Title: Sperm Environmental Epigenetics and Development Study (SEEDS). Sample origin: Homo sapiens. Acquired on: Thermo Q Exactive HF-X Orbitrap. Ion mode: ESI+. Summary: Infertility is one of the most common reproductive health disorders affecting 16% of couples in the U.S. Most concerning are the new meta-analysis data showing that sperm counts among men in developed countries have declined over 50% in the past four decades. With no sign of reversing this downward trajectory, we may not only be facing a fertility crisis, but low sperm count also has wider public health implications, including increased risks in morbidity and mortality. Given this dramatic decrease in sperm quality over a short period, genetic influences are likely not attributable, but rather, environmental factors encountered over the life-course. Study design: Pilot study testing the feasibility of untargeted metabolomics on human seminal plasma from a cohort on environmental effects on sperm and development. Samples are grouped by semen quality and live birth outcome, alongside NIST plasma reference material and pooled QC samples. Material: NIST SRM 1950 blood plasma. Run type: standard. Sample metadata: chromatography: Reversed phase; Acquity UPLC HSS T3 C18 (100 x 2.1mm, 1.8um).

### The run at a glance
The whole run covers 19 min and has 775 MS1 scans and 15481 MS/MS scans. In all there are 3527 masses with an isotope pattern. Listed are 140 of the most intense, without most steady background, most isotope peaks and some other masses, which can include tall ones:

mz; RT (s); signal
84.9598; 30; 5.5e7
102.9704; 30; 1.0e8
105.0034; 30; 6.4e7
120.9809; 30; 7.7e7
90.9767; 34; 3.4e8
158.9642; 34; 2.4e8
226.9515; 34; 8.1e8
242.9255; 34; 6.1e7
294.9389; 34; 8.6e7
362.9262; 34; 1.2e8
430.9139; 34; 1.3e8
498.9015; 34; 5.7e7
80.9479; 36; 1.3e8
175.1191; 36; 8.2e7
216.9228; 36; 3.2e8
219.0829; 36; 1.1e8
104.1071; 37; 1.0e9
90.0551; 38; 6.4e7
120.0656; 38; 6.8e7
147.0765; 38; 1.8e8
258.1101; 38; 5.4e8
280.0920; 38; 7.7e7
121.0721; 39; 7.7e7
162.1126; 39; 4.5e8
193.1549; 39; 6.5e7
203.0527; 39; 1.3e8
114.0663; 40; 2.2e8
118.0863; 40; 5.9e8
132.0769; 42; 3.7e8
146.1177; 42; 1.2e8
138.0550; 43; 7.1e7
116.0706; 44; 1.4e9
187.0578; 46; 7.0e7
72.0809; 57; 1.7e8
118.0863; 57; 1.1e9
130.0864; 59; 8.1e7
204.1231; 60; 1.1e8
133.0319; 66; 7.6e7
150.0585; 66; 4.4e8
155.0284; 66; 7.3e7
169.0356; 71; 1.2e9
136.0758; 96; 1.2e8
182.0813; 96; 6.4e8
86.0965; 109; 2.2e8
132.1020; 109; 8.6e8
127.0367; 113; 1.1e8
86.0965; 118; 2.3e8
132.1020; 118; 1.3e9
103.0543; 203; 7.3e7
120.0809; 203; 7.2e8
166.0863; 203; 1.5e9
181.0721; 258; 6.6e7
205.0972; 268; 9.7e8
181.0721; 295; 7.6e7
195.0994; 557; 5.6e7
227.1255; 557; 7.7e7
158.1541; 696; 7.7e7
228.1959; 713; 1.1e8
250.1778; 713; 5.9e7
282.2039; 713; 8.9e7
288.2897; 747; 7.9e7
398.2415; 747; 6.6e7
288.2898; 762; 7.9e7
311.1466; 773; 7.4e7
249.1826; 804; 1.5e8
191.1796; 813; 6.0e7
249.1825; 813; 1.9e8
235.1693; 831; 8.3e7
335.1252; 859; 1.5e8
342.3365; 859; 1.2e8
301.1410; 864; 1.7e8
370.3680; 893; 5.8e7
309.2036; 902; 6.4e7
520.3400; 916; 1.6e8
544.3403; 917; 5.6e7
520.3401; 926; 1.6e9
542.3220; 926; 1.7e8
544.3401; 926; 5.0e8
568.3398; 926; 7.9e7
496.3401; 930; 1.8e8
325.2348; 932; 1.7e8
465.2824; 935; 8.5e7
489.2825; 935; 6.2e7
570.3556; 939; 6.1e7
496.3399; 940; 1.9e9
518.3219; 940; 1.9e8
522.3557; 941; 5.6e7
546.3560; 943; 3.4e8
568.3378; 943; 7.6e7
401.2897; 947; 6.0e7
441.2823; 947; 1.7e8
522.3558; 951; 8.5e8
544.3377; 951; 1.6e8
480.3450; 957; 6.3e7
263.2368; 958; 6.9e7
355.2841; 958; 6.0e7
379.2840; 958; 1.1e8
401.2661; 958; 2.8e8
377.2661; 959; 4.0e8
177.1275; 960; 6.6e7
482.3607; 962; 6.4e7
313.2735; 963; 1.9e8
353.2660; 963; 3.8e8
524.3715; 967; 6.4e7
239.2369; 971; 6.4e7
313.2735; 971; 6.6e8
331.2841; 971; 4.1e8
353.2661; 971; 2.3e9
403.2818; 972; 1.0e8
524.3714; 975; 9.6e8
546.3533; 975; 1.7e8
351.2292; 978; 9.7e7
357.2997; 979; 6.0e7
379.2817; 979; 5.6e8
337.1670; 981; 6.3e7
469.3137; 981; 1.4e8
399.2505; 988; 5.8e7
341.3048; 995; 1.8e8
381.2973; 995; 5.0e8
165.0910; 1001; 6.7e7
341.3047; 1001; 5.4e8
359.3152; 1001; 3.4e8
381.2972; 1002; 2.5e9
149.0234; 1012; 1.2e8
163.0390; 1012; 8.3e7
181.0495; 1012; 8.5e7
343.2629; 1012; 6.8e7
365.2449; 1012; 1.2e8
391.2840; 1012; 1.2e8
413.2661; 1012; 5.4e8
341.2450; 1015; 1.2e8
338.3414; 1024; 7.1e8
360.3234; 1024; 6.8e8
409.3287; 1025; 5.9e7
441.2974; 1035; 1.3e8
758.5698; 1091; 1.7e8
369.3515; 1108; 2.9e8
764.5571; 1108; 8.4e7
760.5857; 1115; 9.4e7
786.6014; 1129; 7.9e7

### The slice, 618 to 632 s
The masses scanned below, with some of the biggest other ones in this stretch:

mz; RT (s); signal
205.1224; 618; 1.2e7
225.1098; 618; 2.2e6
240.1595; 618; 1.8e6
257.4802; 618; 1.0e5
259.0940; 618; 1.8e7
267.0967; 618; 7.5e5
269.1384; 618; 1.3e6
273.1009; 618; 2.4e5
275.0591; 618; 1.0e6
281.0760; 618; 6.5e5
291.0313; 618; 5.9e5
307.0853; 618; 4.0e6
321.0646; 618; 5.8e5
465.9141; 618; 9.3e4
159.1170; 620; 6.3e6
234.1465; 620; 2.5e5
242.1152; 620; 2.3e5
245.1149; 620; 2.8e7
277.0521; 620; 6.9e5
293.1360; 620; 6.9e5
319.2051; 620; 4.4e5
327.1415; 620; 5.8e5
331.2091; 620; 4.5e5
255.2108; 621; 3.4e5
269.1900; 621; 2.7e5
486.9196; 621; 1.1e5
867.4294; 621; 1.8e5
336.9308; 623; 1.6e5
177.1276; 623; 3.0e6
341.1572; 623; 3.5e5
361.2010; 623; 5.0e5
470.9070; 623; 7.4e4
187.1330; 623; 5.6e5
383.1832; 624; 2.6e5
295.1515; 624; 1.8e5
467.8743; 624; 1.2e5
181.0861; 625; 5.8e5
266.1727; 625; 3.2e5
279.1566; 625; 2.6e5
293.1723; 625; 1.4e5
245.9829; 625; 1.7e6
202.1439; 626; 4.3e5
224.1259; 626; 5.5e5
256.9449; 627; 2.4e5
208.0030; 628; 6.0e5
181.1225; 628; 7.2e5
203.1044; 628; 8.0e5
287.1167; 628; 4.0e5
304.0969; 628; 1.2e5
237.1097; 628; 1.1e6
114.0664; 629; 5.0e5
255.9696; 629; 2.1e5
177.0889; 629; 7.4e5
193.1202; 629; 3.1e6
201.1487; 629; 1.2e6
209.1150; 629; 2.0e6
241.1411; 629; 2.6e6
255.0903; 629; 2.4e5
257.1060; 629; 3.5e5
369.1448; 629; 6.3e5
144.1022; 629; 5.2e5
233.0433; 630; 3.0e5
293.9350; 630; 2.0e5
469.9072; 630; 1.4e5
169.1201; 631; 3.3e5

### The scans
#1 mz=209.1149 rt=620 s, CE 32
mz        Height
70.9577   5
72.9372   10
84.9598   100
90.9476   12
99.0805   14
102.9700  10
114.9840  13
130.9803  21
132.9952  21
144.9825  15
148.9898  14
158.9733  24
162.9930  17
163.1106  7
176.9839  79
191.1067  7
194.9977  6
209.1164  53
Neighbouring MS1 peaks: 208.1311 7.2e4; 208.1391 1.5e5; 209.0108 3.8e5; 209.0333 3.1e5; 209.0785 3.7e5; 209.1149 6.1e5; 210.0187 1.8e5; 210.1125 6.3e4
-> The ion is C10H18NaO3+. This ion alone may not settle the call. Much of the strong signal is not assigned to this ion. The spectrum may be mixed.

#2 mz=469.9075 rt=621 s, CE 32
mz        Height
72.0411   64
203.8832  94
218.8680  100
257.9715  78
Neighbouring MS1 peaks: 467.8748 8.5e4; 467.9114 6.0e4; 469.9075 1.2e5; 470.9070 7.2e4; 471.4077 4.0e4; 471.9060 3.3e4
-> Likely inorganic or metal-containing ion. Estimated probability 0.65.

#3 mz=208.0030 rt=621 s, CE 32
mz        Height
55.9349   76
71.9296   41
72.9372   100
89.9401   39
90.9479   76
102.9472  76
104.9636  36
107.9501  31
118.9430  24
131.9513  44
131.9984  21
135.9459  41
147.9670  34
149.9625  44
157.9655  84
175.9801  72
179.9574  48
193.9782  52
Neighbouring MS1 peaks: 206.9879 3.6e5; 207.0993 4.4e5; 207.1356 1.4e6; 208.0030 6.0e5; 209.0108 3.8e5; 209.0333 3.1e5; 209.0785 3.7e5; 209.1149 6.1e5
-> Likely inorganic or metal-containing ion. Estimated probability 0.80.

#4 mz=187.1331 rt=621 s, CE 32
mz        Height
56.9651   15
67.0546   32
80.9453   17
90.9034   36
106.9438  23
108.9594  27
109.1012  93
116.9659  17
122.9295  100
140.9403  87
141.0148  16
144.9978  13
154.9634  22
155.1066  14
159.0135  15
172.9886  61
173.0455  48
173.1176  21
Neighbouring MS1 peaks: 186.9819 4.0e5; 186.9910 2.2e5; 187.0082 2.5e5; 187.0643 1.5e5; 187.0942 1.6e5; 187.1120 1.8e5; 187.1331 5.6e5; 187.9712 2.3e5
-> Tentative composition C10H19O3+. This ion alone may not settle the call. Much of the strong signal is not assigned to this ion. The spectrum may be mixed.

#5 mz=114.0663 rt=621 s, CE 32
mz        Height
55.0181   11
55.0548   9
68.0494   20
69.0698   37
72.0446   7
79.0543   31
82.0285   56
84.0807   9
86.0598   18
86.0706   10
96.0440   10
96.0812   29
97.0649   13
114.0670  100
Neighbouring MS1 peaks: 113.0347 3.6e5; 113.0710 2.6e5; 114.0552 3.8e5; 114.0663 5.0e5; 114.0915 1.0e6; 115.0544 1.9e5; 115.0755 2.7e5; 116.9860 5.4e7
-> Tentative composition C4H8N3O+. The spectrum may be mixed.

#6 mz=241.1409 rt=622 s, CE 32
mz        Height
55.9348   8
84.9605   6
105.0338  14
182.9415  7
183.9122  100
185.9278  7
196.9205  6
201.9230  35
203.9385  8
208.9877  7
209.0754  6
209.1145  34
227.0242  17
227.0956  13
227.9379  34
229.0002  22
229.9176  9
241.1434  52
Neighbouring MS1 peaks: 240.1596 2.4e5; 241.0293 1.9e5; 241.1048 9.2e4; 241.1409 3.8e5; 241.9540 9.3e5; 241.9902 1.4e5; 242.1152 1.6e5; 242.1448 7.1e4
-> Tentative composition C17H19O+. The selected precursor is its M+2 isotope peak. The spectrum may be mixed.

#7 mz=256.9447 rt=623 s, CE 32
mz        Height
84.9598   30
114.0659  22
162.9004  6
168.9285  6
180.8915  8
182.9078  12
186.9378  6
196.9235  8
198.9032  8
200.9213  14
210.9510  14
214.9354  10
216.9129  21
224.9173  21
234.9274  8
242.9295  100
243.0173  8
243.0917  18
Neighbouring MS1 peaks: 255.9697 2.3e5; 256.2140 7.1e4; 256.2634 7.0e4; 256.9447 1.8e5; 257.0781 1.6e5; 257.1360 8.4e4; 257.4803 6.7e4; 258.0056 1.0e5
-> Likely inorganic or metal-containing ion. Estimated probability 0.80. The spectrum may be mixed.

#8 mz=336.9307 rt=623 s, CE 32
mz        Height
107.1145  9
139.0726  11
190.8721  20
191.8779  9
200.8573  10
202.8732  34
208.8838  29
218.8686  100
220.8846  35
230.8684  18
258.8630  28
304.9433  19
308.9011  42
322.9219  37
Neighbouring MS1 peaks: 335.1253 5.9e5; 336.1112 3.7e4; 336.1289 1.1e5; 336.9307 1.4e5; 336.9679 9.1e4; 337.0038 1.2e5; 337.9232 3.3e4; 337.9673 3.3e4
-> Likely inorganic or metal-containing ion. Estimated probability 0.80. The spectrum may be mixed.

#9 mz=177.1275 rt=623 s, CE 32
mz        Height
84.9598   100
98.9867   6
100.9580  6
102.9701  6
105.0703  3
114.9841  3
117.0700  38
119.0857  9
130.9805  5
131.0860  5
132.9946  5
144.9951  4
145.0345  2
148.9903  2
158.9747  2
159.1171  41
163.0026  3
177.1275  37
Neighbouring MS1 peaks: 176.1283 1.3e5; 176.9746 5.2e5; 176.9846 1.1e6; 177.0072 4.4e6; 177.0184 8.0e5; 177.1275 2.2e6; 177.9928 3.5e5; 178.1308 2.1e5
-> Tentative composition C12H17O+. The spectrum may be mixed.

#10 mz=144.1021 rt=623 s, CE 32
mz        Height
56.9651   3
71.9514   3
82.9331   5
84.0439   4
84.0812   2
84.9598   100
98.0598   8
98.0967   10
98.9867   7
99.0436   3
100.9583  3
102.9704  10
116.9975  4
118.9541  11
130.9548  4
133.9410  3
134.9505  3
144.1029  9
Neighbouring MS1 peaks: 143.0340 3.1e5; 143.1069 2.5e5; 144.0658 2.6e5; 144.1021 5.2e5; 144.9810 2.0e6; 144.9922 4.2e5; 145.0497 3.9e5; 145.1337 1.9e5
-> The ion is C7H14NO2+. Much of the strong signal is not assigned to this ion. The spectrum may be mixed.

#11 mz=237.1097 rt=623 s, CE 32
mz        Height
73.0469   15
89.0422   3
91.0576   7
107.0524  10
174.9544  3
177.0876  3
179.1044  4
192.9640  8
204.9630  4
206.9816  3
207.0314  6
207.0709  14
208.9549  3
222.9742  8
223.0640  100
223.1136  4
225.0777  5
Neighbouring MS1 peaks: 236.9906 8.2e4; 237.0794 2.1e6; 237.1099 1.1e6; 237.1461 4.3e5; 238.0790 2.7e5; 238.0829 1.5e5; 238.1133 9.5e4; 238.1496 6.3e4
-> Likely siloxane background ion. Estimated probability 0.95. The spectrum may be mixed.

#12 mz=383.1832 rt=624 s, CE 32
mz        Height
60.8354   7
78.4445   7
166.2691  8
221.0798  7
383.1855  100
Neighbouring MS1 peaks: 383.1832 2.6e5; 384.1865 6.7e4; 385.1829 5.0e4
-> The ion is C21H28NaO5+. This ion alone may not settle the call.

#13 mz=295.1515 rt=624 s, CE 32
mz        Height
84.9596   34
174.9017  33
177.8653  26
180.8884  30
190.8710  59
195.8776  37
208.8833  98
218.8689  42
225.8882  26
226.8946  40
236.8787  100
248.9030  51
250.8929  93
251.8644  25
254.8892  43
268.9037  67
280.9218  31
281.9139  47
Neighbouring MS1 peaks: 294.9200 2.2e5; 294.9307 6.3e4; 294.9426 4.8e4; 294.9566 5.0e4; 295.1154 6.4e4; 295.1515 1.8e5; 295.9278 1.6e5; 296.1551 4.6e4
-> Likely inorganic or metal-containing ion. Estimated probability 0.80. The spectrum may be mixed.

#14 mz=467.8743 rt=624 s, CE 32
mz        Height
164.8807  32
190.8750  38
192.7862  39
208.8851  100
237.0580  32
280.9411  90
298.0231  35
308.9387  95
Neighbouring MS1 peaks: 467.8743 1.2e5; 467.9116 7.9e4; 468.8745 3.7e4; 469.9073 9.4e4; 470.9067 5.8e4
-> Likely inorganic or metal-containing ion. Estimated probability 0.80.

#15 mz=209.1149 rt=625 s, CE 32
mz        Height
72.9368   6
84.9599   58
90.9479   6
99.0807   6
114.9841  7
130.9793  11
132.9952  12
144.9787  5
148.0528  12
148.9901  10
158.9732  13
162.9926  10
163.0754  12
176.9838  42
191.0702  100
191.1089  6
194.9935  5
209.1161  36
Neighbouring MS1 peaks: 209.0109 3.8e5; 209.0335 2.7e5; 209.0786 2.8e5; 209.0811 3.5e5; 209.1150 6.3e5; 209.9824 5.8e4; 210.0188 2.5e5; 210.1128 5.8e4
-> The ion is C10H18NaO3+. This ion alone may not settle the call. Much of the strong signal is not assigned to this ion. The spectrum may be mixed.

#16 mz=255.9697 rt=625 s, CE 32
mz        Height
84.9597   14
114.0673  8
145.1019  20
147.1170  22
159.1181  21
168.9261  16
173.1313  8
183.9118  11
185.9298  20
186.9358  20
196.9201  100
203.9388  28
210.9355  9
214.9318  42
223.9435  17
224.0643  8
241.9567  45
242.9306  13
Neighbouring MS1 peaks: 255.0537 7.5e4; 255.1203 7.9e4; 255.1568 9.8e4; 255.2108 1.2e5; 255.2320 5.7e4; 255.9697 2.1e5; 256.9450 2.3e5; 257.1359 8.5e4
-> Likely inorganic or metal-containing ion. Estimated probability 0.80.

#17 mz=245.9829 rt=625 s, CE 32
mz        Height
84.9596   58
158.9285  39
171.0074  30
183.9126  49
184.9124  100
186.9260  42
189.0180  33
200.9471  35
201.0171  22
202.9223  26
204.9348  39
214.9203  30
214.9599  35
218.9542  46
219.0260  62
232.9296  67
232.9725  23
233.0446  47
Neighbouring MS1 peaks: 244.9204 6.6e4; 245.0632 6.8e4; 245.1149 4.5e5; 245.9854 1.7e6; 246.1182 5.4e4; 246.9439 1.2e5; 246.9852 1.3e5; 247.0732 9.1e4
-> Likely inorganic or metal-containing ion. Estimated probability 0.65.

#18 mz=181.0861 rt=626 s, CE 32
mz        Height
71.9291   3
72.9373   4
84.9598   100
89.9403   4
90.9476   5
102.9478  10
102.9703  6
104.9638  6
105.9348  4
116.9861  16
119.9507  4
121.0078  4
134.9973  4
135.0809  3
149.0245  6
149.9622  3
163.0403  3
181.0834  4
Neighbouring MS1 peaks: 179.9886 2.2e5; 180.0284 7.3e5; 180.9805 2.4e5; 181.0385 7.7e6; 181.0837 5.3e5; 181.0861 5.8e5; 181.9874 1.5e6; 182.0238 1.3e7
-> Tentative composition C10H13O3+. The call may need more than this one scan. Much of the strong signal is not assigned to this ion. The spectrum may be mixed.

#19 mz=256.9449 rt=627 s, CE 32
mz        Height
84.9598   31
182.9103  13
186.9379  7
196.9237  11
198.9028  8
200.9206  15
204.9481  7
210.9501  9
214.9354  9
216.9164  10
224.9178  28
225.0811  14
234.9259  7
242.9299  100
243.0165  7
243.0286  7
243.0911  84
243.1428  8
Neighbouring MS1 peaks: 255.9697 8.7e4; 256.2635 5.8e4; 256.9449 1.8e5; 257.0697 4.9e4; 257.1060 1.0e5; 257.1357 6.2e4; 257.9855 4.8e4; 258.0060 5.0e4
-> Likely inorganic or metal-containing ion. Estimated probability 0.80. The spectrum may be mixed.

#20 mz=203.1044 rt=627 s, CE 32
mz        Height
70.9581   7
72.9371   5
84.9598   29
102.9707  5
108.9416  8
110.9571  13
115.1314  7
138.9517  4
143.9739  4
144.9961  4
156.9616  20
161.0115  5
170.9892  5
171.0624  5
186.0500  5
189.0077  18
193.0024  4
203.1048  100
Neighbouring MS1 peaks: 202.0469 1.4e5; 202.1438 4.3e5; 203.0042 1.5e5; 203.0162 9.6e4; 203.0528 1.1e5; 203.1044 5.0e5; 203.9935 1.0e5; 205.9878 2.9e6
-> No formula scored well. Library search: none. The spectrum may be mixed.

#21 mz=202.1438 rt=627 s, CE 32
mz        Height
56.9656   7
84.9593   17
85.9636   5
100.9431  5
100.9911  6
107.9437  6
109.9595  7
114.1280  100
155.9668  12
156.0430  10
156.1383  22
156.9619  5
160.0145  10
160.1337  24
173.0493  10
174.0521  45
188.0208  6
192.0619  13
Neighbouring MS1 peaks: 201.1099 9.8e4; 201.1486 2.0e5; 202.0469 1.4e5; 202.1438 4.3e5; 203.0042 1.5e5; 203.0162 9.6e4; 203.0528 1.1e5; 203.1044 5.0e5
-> Tentative composition C10H20NO3+. The call may need more than this one scan. Estimated probability 0.82.
Structure candidates for C10H19NO3 [M+H]+, most likely first:
N-Acetylaminooctanoic acid, CCCCCCC(NC(C)=O)C(=O)O: 0.52
not listed: 0.48
Assigned peaks:
160.1337 C8H18NO2+ (loss of C2H2O)
156.1383 C9H18NO+ (loss of CH2O2)
114.1280 C7H16N+ (loss of C3H4O3)

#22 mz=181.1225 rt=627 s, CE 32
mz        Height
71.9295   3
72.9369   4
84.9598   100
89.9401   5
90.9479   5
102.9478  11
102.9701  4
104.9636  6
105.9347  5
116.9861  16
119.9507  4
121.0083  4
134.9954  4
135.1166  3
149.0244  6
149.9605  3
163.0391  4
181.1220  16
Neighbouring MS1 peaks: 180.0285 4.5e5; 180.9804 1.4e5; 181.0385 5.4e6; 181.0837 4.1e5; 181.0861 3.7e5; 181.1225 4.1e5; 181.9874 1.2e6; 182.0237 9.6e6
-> Tentative composition C11H17O2+. The call may need more than this one scan. Much of the strong signal is not assigned to this ion. The spectrum may be mixed.

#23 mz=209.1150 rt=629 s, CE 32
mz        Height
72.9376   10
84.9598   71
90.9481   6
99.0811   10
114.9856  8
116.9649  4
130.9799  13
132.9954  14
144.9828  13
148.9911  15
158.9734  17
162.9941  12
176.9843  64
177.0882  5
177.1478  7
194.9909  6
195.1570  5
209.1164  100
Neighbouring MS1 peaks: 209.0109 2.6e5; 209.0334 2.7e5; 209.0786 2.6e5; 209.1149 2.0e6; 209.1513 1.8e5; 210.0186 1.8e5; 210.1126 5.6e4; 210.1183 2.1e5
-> The ion is C10H18NaO3+. This ion alone may not settle the call. Much of the strong signal is not assigned to this ion.

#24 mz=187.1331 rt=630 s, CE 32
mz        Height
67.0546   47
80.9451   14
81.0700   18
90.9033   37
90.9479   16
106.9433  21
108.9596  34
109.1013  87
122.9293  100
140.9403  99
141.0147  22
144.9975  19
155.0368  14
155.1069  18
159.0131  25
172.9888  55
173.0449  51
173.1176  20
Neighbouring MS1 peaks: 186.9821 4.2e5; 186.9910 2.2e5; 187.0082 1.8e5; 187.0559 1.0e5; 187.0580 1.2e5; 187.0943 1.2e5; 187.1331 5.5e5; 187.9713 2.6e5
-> C10H19O3+; most likely C10H18O3 as [M+H]+. No structure assigned. Much of the strong signal is not assigned to this ion. The spectrum may be mixed.

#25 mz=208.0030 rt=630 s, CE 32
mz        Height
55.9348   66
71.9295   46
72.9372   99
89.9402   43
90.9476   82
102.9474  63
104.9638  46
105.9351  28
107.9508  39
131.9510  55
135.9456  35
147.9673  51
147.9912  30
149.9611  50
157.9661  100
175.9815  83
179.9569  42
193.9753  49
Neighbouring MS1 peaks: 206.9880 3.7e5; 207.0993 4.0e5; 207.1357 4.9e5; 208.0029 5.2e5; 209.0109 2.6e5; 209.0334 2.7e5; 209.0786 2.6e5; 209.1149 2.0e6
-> Likely inorganic or metal-containing ion. Estimated probability 0.80.

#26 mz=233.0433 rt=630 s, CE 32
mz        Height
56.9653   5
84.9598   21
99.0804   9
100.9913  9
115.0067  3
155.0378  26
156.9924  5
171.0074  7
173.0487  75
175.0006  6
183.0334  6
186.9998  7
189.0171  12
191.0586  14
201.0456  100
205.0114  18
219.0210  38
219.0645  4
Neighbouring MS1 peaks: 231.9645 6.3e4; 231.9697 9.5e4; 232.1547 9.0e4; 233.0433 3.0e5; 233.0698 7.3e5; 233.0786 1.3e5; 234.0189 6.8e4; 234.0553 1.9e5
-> No formula scored well. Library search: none. The spectrum may be mixed.

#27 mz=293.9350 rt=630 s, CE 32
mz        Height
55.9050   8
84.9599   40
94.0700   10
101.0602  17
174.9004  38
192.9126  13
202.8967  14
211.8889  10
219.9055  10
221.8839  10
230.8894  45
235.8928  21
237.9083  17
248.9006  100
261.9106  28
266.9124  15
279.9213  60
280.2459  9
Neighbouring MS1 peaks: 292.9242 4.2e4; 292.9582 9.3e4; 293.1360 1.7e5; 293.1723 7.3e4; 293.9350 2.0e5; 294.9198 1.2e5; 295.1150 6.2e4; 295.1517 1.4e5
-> Likely inorganic or metal-containing ion. Estimated probability 0.80.

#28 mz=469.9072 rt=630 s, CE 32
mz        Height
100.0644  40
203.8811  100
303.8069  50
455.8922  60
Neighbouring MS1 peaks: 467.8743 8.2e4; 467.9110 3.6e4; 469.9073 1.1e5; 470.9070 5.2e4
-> Likely inorganic or metal-containing ion. Estimated probability 0.65.

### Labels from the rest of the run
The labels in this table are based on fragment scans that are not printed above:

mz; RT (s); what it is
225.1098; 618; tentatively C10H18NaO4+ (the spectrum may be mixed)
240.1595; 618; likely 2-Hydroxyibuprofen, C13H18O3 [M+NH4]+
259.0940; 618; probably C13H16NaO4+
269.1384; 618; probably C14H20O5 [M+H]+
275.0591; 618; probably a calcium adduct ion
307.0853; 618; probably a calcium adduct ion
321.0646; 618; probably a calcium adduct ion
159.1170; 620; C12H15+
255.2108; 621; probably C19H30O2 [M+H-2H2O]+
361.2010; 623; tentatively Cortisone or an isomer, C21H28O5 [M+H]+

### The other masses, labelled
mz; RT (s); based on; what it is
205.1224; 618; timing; probably [M+H-H2O]+ of the molecule that gives 240.1595 (likely 2-Hydroxyibuprofen)
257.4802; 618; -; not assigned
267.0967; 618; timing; probably [M+2Na-H]+ of the molecule that gives 240.1595 (likely 2-Hydroxyibuprofen)
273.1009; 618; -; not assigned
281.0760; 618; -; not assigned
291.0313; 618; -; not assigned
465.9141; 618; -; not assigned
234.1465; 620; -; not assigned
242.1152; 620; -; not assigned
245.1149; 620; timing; probably [M+Na]+ of the molecule that gives 240.1595 (likely 2-Hydroxyibuprofen)
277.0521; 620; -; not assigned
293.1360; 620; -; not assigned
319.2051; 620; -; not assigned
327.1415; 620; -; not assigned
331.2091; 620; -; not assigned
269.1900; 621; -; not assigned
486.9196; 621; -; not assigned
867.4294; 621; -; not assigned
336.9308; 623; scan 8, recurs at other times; probably an inorganic or metal-containing ion (perhaps background, or a peak's tail)
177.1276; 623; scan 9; tentatively C12H17O+ (the spectrum may be mixed)
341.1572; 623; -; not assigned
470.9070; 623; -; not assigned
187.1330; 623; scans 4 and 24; probably C10H18O3 [M+H]+ (the spectrum may be mixed)
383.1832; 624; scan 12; probably C21H28NaO5+
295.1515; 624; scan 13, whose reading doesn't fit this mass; not assigned
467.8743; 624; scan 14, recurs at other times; probably an inorganic or metal-containing ion (perhaps background, or a peak's tail)
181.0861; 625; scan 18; tentatively C10H13O3+ (the spectrum may be mixed)
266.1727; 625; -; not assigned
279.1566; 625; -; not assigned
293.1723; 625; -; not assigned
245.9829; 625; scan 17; probably an inorganic or metal-containing ion
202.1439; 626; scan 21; tentatively C10H20NO3+
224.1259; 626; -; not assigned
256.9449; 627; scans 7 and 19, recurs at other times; probably an inorganic or metal-containing ion (perhaps background, or a peak's tail)
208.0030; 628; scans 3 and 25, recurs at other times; probably an inorganic or metal-containing ion (perhaps background, or a peak's tail)
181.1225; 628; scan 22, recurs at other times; tentatively C11H17O2+ (the spectrum may be mixed) (perhaps background, or a peak's tail)
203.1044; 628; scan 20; not assigned
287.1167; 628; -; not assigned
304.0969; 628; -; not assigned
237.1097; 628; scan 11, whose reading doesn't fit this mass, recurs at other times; not assigned (perhaps background, or a peak's tail)
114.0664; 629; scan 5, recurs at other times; tentatively C4H8N3O+ (the spectrum may be mixed) (perhaps background, or a peak's tail)
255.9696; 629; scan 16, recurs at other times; probably an inorganic or metal-containing ion (perhaps background, or a peak's tail)
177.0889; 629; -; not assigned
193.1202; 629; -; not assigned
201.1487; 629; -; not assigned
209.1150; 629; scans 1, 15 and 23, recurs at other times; probably C10H18NaO3+ (the spectrum may be mixed) (perhaps background, or a peak's tail)
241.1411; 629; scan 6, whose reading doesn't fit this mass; not assigned
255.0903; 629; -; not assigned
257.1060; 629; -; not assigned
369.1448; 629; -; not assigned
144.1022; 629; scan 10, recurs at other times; probably C7H14NO2+ (the spectrum may be mixed) (perhaps background, or a peak's tail)
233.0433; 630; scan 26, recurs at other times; not assigned (perhaps background, or a peak's tail)
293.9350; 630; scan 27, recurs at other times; probably an inorganic or metal-containing ion (perhaps background, or a peak's tail)
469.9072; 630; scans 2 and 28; probably an inorganic or metal-containing ion
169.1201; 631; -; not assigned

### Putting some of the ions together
- At 618 s, 4 masses probably come from one molecule, likely 2-Hydroxyibuprofen (C13H18O3): 240.1595 [M+NH4]+, 245.1149 [M+Na]+, 205.1224 [M+H-H2O]+ and 267.0967 [M+2Na-H]+.